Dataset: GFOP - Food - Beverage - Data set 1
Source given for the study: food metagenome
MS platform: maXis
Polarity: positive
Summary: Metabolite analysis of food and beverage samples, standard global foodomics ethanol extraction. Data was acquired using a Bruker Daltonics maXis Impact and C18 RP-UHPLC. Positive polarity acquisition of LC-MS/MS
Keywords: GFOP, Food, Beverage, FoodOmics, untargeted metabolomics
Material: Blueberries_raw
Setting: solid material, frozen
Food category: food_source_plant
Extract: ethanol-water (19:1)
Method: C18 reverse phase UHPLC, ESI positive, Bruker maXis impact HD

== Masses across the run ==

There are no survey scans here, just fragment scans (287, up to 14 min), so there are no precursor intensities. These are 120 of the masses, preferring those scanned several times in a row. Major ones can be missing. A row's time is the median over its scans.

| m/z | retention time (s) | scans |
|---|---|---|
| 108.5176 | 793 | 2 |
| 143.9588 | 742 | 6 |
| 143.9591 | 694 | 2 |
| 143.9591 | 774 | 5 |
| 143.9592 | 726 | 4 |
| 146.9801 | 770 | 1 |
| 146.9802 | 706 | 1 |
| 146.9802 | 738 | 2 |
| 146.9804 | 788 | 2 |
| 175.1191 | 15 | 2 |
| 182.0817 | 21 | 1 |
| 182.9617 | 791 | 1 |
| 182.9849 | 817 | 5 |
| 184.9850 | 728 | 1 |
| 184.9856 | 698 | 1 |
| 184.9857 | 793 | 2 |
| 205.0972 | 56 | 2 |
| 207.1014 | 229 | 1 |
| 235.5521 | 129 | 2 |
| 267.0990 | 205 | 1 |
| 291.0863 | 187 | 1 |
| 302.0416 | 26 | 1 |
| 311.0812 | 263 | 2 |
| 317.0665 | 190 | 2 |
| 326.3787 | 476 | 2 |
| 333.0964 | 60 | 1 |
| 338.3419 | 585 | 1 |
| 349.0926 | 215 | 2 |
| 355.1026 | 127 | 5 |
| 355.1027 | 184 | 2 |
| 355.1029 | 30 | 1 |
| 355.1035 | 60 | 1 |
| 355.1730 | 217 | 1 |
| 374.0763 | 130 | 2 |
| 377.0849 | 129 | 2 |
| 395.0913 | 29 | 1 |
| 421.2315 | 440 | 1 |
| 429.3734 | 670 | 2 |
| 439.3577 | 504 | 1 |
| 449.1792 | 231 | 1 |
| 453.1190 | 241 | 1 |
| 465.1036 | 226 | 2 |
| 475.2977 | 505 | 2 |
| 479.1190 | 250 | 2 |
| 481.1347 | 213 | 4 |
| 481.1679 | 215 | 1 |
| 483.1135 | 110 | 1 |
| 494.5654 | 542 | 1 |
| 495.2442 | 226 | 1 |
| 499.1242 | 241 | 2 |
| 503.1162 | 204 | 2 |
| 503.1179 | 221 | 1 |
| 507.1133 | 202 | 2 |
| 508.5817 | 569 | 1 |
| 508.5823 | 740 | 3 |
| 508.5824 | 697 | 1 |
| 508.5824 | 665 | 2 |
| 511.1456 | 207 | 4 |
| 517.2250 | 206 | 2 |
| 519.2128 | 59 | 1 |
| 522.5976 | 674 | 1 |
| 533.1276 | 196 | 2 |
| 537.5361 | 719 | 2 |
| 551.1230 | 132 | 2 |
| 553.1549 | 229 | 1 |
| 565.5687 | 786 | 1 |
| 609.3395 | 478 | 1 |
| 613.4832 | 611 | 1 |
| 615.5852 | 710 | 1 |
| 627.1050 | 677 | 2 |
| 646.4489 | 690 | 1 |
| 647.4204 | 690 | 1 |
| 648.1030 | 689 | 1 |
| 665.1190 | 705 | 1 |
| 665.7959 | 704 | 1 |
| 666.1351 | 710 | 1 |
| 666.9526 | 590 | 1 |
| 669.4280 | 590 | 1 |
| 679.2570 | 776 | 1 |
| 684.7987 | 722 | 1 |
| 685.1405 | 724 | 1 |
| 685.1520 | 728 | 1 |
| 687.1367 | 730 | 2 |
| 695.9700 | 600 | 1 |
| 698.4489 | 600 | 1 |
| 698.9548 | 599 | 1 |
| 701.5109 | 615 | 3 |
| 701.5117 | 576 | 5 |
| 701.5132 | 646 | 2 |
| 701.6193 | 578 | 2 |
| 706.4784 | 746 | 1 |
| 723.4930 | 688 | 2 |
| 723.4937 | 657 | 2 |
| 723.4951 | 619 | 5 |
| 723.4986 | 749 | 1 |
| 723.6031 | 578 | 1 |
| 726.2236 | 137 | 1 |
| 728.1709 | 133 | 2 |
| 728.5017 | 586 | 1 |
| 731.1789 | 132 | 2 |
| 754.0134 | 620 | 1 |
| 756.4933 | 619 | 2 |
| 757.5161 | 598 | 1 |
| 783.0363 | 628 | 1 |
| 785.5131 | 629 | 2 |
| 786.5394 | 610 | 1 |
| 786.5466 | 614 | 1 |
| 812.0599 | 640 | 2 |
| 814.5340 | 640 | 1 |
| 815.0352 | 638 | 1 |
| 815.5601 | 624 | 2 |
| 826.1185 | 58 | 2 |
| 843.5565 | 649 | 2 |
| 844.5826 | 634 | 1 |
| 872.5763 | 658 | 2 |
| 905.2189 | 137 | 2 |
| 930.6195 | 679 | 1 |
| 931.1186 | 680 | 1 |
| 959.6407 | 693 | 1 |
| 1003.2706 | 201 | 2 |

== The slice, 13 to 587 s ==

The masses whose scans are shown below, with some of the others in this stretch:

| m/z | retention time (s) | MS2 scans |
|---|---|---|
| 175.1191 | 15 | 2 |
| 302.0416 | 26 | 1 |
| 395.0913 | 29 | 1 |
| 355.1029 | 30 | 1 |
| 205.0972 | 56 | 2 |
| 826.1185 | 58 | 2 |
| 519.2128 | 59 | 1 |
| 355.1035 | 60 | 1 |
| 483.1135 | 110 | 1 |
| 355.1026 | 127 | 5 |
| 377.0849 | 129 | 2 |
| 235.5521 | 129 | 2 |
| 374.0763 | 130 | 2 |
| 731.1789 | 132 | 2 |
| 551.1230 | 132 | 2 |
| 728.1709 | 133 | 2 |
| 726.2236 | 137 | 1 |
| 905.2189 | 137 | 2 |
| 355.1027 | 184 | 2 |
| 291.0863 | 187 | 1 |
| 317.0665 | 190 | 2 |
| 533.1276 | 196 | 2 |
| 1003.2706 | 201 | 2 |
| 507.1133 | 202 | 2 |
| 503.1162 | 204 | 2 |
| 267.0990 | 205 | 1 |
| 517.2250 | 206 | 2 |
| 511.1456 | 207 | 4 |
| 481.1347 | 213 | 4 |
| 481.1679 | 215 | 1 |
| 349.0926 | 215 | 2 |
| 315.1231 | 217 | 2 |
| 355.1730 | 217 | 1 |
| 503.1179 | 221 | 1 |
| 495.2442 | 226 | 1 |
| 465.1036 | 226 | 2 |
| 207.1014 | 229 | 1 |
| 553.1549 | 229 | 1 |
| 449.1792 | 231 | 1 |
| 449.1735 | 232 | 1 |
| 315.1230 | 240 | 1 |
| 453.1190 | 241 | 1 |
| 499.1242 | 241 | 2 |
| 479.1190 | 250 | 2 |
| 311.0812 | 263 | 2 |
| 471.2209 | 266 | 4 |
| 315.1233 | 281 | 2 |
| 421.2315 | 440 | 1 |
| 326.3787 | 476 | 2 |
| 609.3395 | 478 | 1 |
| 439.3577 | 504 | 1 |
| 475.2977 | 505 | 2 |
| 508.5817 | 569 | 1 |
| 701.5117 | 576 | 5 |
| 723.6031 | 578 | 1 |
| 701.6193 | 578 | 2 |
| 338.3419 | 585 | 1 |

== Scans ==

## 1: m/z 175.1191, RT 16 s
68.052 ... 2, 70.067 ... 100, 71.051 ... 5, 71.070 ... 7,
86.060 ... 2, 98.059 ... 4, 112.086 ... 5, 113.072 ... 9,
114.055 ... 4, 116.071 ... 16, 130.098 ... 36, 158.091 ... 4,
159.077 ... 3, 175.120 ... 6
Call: Likely Arginine, NC(N)=NCCCC(N)C(=O)O (C6H14N4O2, [M+H]+).

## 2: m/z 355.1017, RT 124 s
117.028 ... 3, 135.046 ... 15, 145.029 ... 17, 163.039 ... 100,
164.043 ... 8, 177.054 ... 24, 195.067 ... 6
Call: Likely Chlorogenic Acid, O=C(C=Cc1ccc(O)c(O)c1)OC1CC(O)(C(=O)O)CC(O)C1O (C16H18O9, [M+H]+). Confidence 0.85. Likely class: Cinnamic acids and derivatives.
Candidates for C16H18O9 [M+H]+, with the chance of each:
Chlorogenic Acid, O=C(C=Cc1ccc(O)c(O)c1)OC1CC(O)(C(=O)O)CC(O)C1O: 85%
Cryptochlorogenic acid, O=C(C=Cc1ccc(O)c(O)c1)OC1C(O)CC(O)(C(=O)O)CC1O: 4%
other: 11%
Fragment ions:
177.054: C10H9O3+ (loss of C6H10O6)
163.039: C9H7O3+ caffeoyl acylium
145.029: C9H5O2+

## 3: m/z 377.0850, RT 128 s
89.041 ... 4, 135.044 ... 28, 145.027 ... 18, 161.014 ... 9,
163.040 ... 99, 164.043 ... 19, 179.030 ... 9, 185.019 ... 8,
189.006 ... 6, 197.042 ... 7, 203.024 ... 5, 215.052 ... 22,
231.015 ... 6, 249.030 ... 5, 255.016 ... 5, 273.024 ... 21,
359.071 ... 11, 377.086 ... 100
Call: Elutes with scan 2, and the two masses fit one molecule, C16H18O9, as [M+H]+ there and [M+Na]+ here. The ion is then C16H18NaO9+.

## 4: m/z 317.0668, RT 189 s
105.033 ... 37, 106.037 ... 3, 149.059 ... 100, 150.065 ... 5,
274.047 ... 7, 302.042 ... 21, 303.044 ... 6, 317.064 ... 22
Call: Best ion formula, uncertain: C16H13O7+. Confidence 0.76.
Fragment ions:
317.064: precursor
302.042: C15H10O7+•
149.059: C9H9O2+ (loss of C7H4O5)
105.033: C7H5O+

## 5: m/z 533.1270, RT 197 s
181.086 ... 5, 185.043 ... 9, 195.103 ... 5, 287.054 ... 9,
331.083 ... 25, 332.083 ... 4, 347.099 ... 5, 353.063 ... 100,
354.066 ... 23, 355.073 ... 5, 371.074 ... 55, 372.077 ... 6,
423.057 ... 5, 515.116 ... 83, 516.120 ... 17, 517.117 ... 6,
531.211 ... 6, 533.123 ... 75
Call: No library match. No formula scored well. Precursor loses H2O to 515.116, C6H10O5 to 371.074, C6H12O6 to 353.063.

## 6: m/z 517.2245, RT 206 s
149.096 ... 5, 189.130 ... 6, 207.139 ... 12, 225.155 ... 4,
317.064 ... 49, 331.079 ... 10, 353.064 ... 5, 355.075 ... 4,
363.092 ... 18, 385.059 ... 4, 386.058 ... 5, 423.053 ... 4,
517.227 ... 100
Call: Best ion formula, uncertain: C22H38NaO12+. This scan alone may not settle the call.

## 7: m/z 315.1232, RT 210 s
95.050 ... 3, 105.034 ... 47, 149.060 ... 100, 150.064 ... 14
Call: Tentatively Diethylene glycol dibenzoate, O=C(OCCOCCOC(=O)c1ccccc1)c1ccccc1 (C18H18O5, [M+H]+). Confidence 0.69.
Candidates for C18H18O5 [M+H]+, with the chance of each:
Diethylene glycol dibenzoate, O=C(OCCOCCOC(=O)c1ccccc1)c1ccccc1: 69%
other: 31%
Fragment ions:
149.060: C9H9O2+ (loss of C9H10O3)
105.034: C7H5O+

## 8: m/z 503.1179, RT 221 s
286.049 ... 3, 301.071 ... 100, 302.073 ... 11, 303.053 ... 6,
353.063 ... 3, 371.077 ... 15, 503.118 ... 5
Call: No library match. Candidate ion formulas, none certain: C18H24N4O11P+ 0.33. Precursor loses C5H8O4 to 371.077.

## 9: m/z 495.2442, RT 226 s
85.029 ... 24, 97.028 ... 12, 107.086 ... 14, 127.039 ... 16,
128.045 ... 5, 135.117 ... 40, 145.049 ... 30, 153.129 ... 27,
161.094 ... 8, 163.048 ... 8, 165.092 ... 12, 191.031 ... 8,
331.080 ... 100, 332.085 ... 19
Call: Best ion formula, uncertain: C22H39O12+.

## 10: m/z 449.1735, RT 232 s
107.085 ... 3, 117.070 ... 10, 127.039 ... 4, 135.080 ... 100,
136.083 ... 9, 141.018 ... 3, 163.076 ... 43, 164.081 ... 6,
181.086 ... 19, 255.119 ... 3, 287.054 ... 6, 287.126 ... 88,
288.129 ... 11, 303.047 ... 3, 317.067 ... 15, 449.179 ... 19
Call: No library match. No formula scored well. By mass alone: 135.080 C9H11O+, 117.070 C9H9+.

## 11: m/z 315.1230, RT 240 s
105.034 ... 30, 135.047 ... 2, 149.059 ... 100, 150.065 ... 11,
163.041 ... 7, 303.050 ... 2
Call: Tentatively Diethylene glycol dibenzoate, O=C(OCCOCCOC(=O)c1ccccc1)c1ccccc1 (C18H18O5, [M+H]+). Confidence 0.69.
Candidates for C18H18O5 [M+H]+, with the chance of each:
Diethylene glycol dibenzoate, O=C(OCCOCCOC(=O)c1ccccc1)c1ccccc1: 69%
other: 31%
Fragment ions:
149.059: C9H9O2+ (loss of C9H10O3)
105.034: C7H5O+

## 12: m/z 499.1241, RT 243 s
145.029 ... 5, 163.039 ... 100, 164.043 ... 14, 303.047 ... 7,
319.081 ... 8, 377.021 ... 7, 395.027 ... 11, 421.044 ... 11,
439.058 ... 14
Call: [M+H-H2O]+ of C25H24O12; a weak lead is Isochlorogenic acid A, O=C(C=Cc1ccc(O)c(O)c1)OC1CC(O)(C(=O)O)CC(OC(=O)C=Cc2ccc(O)c(O)c2)C1O or something close to it. This ion alone may not settle the call. Confidence 0.52.
Fragment ions:
319.081: C16H15O7+ (loss of C9H8O4)
163.039: C9H7O3+
145.029: C9H5O2+

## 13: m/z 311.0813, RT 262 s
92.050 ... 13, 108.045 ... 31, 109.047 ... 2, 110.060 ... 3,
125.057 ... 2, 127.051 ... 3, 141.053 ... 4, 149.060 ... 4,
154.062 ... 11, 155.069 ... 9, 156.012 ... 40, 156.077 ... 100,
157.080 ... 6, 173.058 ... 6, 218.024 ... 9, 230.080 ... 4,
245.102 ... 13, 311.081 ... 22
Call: Likely Sulfadimethoxine, COc1cc(NS(=O)(=O)c2ccc(N)cc2)nc(OC)n1 (C12H14N4O4S, [M+H]+). Confidence 0.79. Likely class: Benzene and substituted derivatives.
Candidates for C12H14N4O4S [M+H]+, with the chance of each:
Sulfadimethoxine, COc1cc(NS(=O)(=O)c2ccc(N)cc2)nc(OC)n1: 79%
sulphamoprine, COc1cc(OC)nc(NS(=O)(=O)c2ccc(N)cc2)n1: 9%
Sulfadoxine, COc1ncnc(NS(=O)(=O)c2ccc(N)cc2)c1OC: 5%
other: 7%
Fragment ions:
311.081: precursor
218.024: C6H8N3O4S+ (loss of C6H7N)
156.077: C6H10N3O2+ (loss of C6H5NO2S)
156.012: C6H6NO2S+ (loss of C6H9N3O2)
154.062: C6H8N3O2+ (loss of C6H7NO2S)
108.045: C6H6NO+
92.050: C6H6N+

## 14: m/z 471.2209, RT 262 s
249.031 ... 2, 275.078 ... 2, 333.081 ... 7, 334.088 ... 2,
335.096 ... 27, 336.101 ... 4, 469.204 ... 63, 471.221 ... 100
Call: Ion C21H36NaO10+, likely [M+Na]+ of C21H36O10; structure open.

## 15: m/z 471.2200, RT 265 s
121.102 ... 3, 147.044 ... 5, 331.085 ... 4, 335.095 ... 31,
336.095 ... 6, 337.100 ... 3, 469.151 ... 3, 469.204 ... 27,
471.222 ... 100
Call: Ion C21H36NaO10+, likely [M+Na]+ of C21H36O10; structure open.

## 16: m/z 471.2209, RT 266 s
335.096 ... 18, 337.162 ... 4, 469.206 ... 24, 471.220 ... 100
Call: Best ion formula, uncertain: C21H36NaO10+.

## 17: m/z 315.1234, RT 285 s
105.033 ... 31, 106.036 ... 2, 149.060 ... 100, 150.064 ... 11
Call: Tentatively Diethylene glycol dibenzoate, O=C(OCCOCCOC(=O)c1ccccc1)c1ccccc1 (C18H18O5, [M+H]+). Confidence 0.69.
Candidates for C18H18O5 [M+H]+, with the chance of each:
Diethylene glycol dibenzoate, O=C(OCCOCCOC(=O)c1ccccc1)c1ccccc1: 69%
other: 31%
Fragment ions:
149.060: C9H9O2+ (loss of C9H10O3)
105.033: C7H5O+

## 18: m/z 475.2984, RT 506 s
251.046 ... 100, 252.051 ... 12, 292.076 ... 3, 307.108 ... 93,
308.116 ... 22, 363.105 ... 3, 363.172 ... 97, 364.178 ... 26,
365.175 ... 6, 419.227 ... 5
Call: Ion C28H44O4P+, likely [M+H]+ of C28H43O4P; structure open. This scan alone may not settle the call. Confidence 0.82.
Candidates for C28H43O4P [M+H]+, with the chance of each:
bis(2,4-ditert-butylphenyl) hydrogen phosphate, CC(C)(C)c1ccc(OP(=O)(O)Oc2ccc(C(C)(C)C)cc2C(C)(C)C)c(C(C)(C)C)c1: 36%
bis(2,6-ditert-butylphenyl) hydrogen phosphate, CC(C)(C)c1cccc(C(C)(C)C)c1OP(=O)(O)Oc1c(C(C)(C)C)cccc1C(C)(C)C: 5%
bis(4-tert-butylphenyl) 2-ethylhexyl phosphate, CCCCC(CC)COP(=O)(Oc1ccc(C(C)(C)C)cc1)Oc1ccc(C(C)(C)C)cc1: 3%
CC(C)(C)CC(C)(C)c1ccc(OP(=O)(O)Oc2ccc(C(C)(C)CC(C)(C)C)cc2)cc1: 3%
other: 53%
Fragment ions:
363.172: C20H28O4P+ (loss of C8H16)
251.046: C12H12O4P+

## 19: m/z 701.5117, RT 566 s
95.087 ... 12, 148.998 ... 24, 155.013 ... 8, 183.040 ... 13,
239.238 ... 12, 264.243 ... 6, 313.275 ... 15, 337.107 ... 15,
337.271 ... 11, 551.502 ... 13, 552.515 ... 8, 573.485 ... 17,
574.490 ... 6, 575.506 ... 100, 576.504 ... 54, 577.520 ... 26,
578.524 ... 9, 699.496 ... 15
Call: [M+H]+ of C39H73O8P; a weak lead is CCCCCC=CCC=CCCCCCCCC(=O)OCC(COP(=O)(O)OCC)OC(=O)CCCCCCCCCCCCCCC or something close to it. Confidence 0.53. Likely class: Glycerophospholipids.
Fragment ions:
577.520: C37H69O4+ (loss of C2H5O4P)
575.506: C37H67O4+ (loss of C2H7O4P)
313.275: C19H37O3+

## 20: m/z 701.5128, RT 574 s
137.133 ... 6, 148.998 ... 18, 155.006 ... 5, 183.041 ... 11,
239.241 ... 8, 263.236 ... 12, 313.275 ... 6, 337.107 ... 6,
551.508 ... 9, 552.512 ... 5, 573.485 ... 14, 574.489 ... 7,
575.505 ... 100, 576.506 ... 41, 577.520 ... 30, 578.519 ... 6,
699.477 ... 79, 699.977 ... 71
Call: [M+H]+ of C39H73O8P; a weak lead is 1-palmitoyl-2-linoleoyl-glycero-3-phosphoethanol, CCCCCC=CCC=CCCCCCCCC(=O)OC(COC(=O)CCCCCCCCCCCCCCC)COP(=O)(O)OCC or something close to it.

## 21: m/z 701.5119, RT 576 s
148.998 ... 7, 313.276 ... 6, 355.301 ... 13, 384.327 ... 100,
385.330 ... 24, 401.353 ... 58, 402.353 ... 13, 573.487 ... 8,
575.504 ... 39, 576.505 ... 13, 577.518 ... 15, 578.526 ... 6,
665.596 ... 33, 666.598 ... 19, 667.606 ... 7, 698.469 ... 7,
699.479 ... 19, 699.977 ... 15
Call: Composition C39H74O8P+; not identified further.

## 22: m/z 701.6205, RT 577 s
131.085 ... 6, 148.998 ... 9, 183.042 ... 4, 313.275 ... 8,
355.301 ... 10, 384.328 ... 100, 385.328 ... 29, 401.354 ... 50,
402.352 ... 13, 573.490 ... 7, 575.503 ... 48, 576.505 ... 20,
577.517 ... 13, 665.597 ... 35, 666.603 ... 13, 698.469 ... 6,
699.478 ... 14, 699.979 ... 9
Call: Best ion formula, uncertain: C44H81N2O4+.

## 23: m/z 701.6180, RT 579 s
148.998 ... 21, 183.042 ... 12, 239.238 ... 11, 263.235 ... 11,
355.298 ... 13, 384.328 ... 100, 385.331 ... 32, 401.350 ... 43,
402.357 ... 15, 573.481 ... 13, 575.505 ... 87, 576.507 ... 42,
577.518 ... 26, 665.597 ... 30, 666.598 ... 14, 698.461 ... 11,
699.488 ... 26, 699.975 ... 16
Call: Best ion formula, uncertain: C44H81N2O4+. Confidence 0.52.
Candidates for C44H80N2O4 [M+H]+, with the chance of each:
CCCCCCC(O)CCCCCCCCCCC(=O)NCc1cccc(CNC(=O)CCCCCCCCCCC(O)CCCCCC)c1: 14%
CCCCCCC(O)CCCCCCCCCCC(=O)NCc1ccc(CNC(=O)CCCCCCCCCCC(O)CCCCCC)cc1: 8%
other: 78%
Fragment ions:
665.597: C44H77N2O2+ (loss of 2 H2O)
577.518: C37H69O4+ (loss of C7H12N2)
575.505: C37H67O4+ (loss of C7H14N2)
384.328: C26H42NO+

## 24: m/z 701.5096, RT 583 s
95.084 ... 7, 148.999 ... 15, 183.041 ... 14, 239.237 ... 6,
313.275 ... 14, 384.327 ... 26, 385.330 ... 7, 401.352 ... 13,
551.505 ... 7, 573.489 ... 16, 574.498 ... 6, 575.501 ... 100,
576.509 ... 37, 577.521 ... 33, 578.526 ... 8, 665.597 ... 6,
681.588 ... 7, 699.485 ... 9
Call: Composition C39H74O8P+; not identified further.

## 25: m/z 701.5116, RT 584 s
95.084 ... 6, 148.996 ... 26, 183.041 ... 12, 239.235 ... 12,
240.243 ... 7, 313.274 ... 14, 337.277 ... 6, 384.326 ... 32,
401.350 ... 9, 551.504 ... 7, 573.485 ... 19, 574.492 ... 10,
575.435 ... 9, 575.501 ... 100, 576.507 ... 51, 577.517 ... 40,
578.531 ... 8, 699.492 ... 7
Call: Composition C39H74O8P+; not identified further. This scan alone may not settle the call.

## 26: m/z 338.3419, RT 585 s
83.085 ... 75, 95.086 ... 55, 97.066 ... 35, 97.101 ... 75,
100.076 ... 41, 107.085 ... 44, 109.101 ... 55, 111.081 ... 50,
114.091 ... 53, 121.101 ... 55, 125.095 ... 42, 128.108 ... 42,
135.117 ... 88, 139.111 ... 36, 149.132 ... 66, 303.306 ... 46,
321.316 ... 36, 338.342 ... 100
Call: Ion C22H44NO+, likely [M+H]+ of C22H43NO; structure open. Confidence 0.96. Likely class: Fatty Acyls.
Fragment ions:
338.342: precursor
321.316: C22H41O+ (loss of NH3)
303.306: C22H39+ (loss of H2O + NH3)
149.132: C11H17+
139.111: C9H15O+ (loss of C13H29N)
135.117: C10H15+
128.108: C7H14NO+
125.095: C8H13O+
121.101: C9H13+
114.091: C6H12NO+
111.081: C7H11O+
109.101: C8H13+
107.085: C8H11+
100.076: C5H10NO+
97.101: C7H13+
95.086: C7H11+
83.085: C6H11+

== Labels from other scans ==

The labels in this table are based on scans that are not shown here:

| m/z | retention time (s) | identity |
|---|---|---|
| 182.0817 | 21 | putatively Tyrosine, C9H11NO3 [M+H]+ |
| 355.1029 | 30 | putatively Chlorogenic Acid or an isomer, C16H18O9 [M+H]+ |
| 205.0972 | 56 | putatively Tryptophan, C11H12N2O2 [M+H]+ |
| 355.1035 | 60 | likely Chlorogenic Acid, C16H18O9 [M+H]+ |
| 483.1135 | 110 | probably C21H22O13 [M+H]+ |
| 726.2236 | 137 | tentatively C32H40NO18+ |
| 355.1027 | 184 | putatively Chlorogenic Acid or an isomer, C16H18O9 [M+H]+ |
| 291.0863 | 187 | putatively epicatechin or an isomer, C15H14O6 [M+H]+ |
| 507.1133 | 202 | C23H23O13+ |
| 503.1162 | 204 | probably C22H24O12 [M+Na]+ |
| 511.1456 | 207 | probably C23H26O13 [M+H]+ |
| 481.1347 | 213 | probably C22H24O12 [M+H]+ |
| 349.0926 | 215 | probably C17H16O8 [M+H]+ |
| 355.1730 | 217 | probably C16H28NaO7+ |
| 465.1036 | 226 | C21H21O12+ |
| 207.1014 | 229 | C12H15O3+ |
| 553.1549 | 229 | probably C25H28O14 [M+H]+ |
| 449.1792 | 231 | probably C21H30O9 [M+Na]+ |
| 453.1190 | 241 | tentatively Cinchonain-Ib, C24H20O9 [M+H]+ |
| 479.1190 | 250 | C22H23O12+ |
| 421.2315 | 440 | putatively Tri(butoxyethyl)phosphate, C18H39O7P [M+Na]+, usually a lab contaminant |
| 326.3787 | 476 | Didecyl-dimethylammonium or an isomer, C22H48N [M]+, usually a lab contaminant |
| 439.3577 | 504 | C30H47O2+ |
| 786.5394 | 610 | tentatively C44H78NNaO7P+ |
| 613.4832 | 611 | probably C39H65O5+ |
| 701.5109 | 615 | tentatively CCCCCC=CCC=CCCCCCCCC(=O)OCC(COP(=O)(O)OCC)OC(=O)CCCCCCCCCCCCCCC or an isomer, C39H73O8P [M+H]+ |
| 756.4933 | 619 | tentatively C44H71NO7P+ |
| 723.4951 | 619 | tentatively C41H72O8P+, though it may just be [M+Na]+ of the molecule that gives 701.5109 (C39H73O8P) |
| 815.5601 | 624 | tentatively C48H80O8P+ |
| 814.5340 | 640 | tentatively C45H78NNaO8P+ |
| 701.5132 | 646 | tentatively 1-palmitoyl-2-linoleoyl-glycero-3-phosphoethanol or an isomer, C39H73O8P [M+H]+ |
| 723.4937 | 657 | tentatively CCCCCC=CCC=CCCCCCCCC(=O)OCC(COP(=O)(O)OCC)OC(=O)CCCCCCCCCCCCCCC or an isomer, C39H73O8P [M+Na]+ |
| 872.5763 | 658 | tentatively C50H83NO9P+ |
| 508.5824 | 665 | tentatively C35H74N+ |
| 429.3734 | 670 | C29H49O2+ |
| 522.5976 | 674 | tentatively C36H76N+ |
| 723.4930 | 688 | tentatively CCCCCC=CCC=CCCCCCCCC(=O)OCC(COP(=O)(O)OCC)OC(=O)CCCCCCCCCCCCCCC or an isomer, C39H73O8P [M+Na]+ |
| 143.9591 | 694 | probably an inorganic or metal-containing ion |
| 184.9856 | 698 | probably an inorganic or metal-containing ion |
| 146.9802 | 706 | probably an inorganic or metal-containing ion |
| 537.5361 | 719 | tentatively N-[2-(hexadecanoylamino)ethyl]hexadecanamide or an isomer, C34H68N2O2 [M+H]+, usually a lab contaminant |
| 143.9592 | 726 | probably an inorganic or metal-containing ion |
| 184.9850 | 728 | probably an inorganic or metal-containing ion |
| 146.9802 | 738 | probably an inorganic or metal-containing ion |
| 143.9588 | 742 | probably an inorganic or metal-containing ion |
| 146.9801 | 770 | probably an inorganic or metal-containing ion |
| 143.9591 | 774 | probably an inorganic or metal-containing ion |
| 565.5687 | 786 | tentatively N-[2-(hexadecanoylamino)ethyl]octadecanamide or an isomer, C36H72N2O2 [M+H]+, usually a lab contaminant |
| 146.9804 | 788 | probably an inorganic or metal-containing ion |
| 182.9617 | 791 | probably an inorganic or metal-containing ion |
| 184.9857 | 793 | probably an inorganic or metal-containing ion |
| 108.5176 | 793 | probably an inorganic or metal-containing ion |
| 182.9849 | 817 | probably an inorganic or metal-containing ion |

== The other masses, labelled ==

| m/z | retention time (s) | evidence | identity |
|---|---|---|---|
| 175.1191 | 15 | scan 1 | likely Arginine, C6H14N4O2 [M+H]+ |
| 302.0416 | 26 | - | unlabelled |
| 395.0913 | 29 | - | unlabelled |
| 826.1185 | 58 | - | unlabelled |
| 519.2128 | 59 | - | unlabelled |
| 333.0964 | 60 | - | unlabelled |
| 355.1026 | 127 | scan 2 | likely Chlorogenic Acid, C16H18O9 [M+H]+ |
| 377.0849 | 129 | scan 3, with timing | probably [M+Na]+ of the molecule that gives 355.1026 (likely Chlorogenic Acid) |
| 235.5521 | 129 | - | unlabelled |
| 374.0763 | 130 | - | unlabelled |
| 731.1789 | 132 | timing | probably [2M+Na]+ of the molecule that gives 355.1026 (likely Chlorogenic Acid) |
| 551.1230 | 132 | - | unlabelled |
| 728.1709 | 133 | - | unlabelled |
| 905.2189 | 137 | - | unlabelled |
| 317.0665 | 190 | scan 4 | tentatively C16H13O7+ |
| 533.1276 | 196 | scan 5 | unlabelled |
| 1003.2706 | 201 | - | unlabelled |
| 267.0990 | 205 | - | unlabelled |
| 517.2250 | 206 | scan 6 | tentatively C22H38NaO12+ |
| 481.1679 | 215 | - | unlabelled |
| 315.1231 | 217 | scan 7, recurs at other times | tentatively Diethylene glycol dibenzoate, C18H18O5 [M+H]+, usually a lab contaminant (perhaps background, or a peak's tail) |
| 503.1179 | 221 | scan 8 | unlabelled |
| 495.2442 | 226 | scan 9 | tentatively C22H39O12+ |
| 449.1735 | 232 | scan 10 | unlabelled |
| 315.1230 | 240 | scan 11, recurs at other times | tentatively Diethylene glycol dibenzoate, C18H18O5 [M+H]+, usually a lab contaminant (perhaps background, or a peak's tail) |
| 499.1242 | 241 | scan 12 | tentatively Isochlorogenic acid A or an isomer, C25H24O12 [M+H-H2O]+ |
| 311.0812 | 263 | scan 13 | likely Sulfadimethoxine, C12H14N4O4S [M+H]+, often an added standard |
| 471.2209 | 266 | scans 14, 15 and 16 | probably C21H36O10 [M+Na]+ |
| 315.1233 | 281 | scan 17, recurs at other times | tentatively Diethylene glycol dibenzoate, C18H18O5 [M+H]+, usually a lab contaminant (perhaps background, or a peak's tail) |
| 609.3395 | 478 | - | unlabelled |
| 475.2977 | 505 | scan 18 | probably C28H43O4P [M+H]+ |
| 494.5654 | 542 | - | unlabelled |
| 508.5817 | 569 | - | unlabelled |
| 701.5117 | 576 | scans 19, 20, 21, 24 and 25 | tentatively CCCCCC=CCC=CCCCCCCCC(=O)OCC(COP(=O)(O)OCC)OC(=O)CCCCCCCCCCCCCCC or an isomer, C39H73O8P [M+H]+ |
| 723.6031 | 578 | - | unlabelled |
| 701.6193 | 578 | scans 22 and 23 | tentatively C44H81N2O4+ |
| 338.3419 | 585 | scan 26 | probably C22H43NO [M+H]+ |
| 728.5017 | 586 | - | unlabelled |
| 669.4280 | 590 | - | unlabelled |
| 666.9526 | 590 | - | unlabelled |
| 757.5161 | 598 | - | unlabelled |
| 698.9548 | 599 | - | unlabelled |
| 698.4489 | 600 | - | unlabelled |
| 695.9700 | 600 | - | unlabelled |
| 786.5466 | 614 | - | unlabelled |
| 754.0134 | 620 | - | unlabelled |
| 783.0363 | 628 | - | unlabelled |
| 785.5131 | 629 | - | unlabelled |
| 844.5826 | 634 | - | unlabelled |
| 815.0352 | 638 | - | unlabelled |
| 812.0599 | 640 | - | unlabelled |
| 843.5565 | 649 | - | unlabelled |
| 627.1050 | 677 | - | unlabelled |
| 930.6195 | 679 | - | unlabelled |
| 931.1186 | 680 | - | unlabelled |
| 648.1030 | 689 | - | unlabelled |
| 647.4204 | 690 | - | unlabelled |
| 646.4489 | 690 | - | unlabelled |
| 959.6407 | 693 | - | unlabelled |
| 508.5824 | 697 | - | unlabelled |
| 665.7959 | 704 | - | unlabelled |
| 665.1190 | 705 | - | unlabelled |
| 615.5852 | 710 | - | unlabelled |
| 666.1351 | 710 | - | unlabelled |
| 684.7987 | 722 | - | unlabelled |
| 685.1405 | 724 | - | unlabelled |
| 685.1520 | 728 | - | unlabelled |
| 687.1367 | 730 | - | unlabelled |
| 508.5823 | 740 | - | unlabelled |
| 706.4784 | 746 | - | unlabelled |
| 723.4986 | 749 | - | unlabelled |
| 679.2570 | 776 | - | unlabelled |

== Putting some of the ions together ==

- At 127 s, 3 masses probably come from one molecule, likely Chlorogenic Acid (C16H18O9): 355.1026 [M+H]+, 377.0849 [M+Na]+ and 731.1789 [2M+Na]+.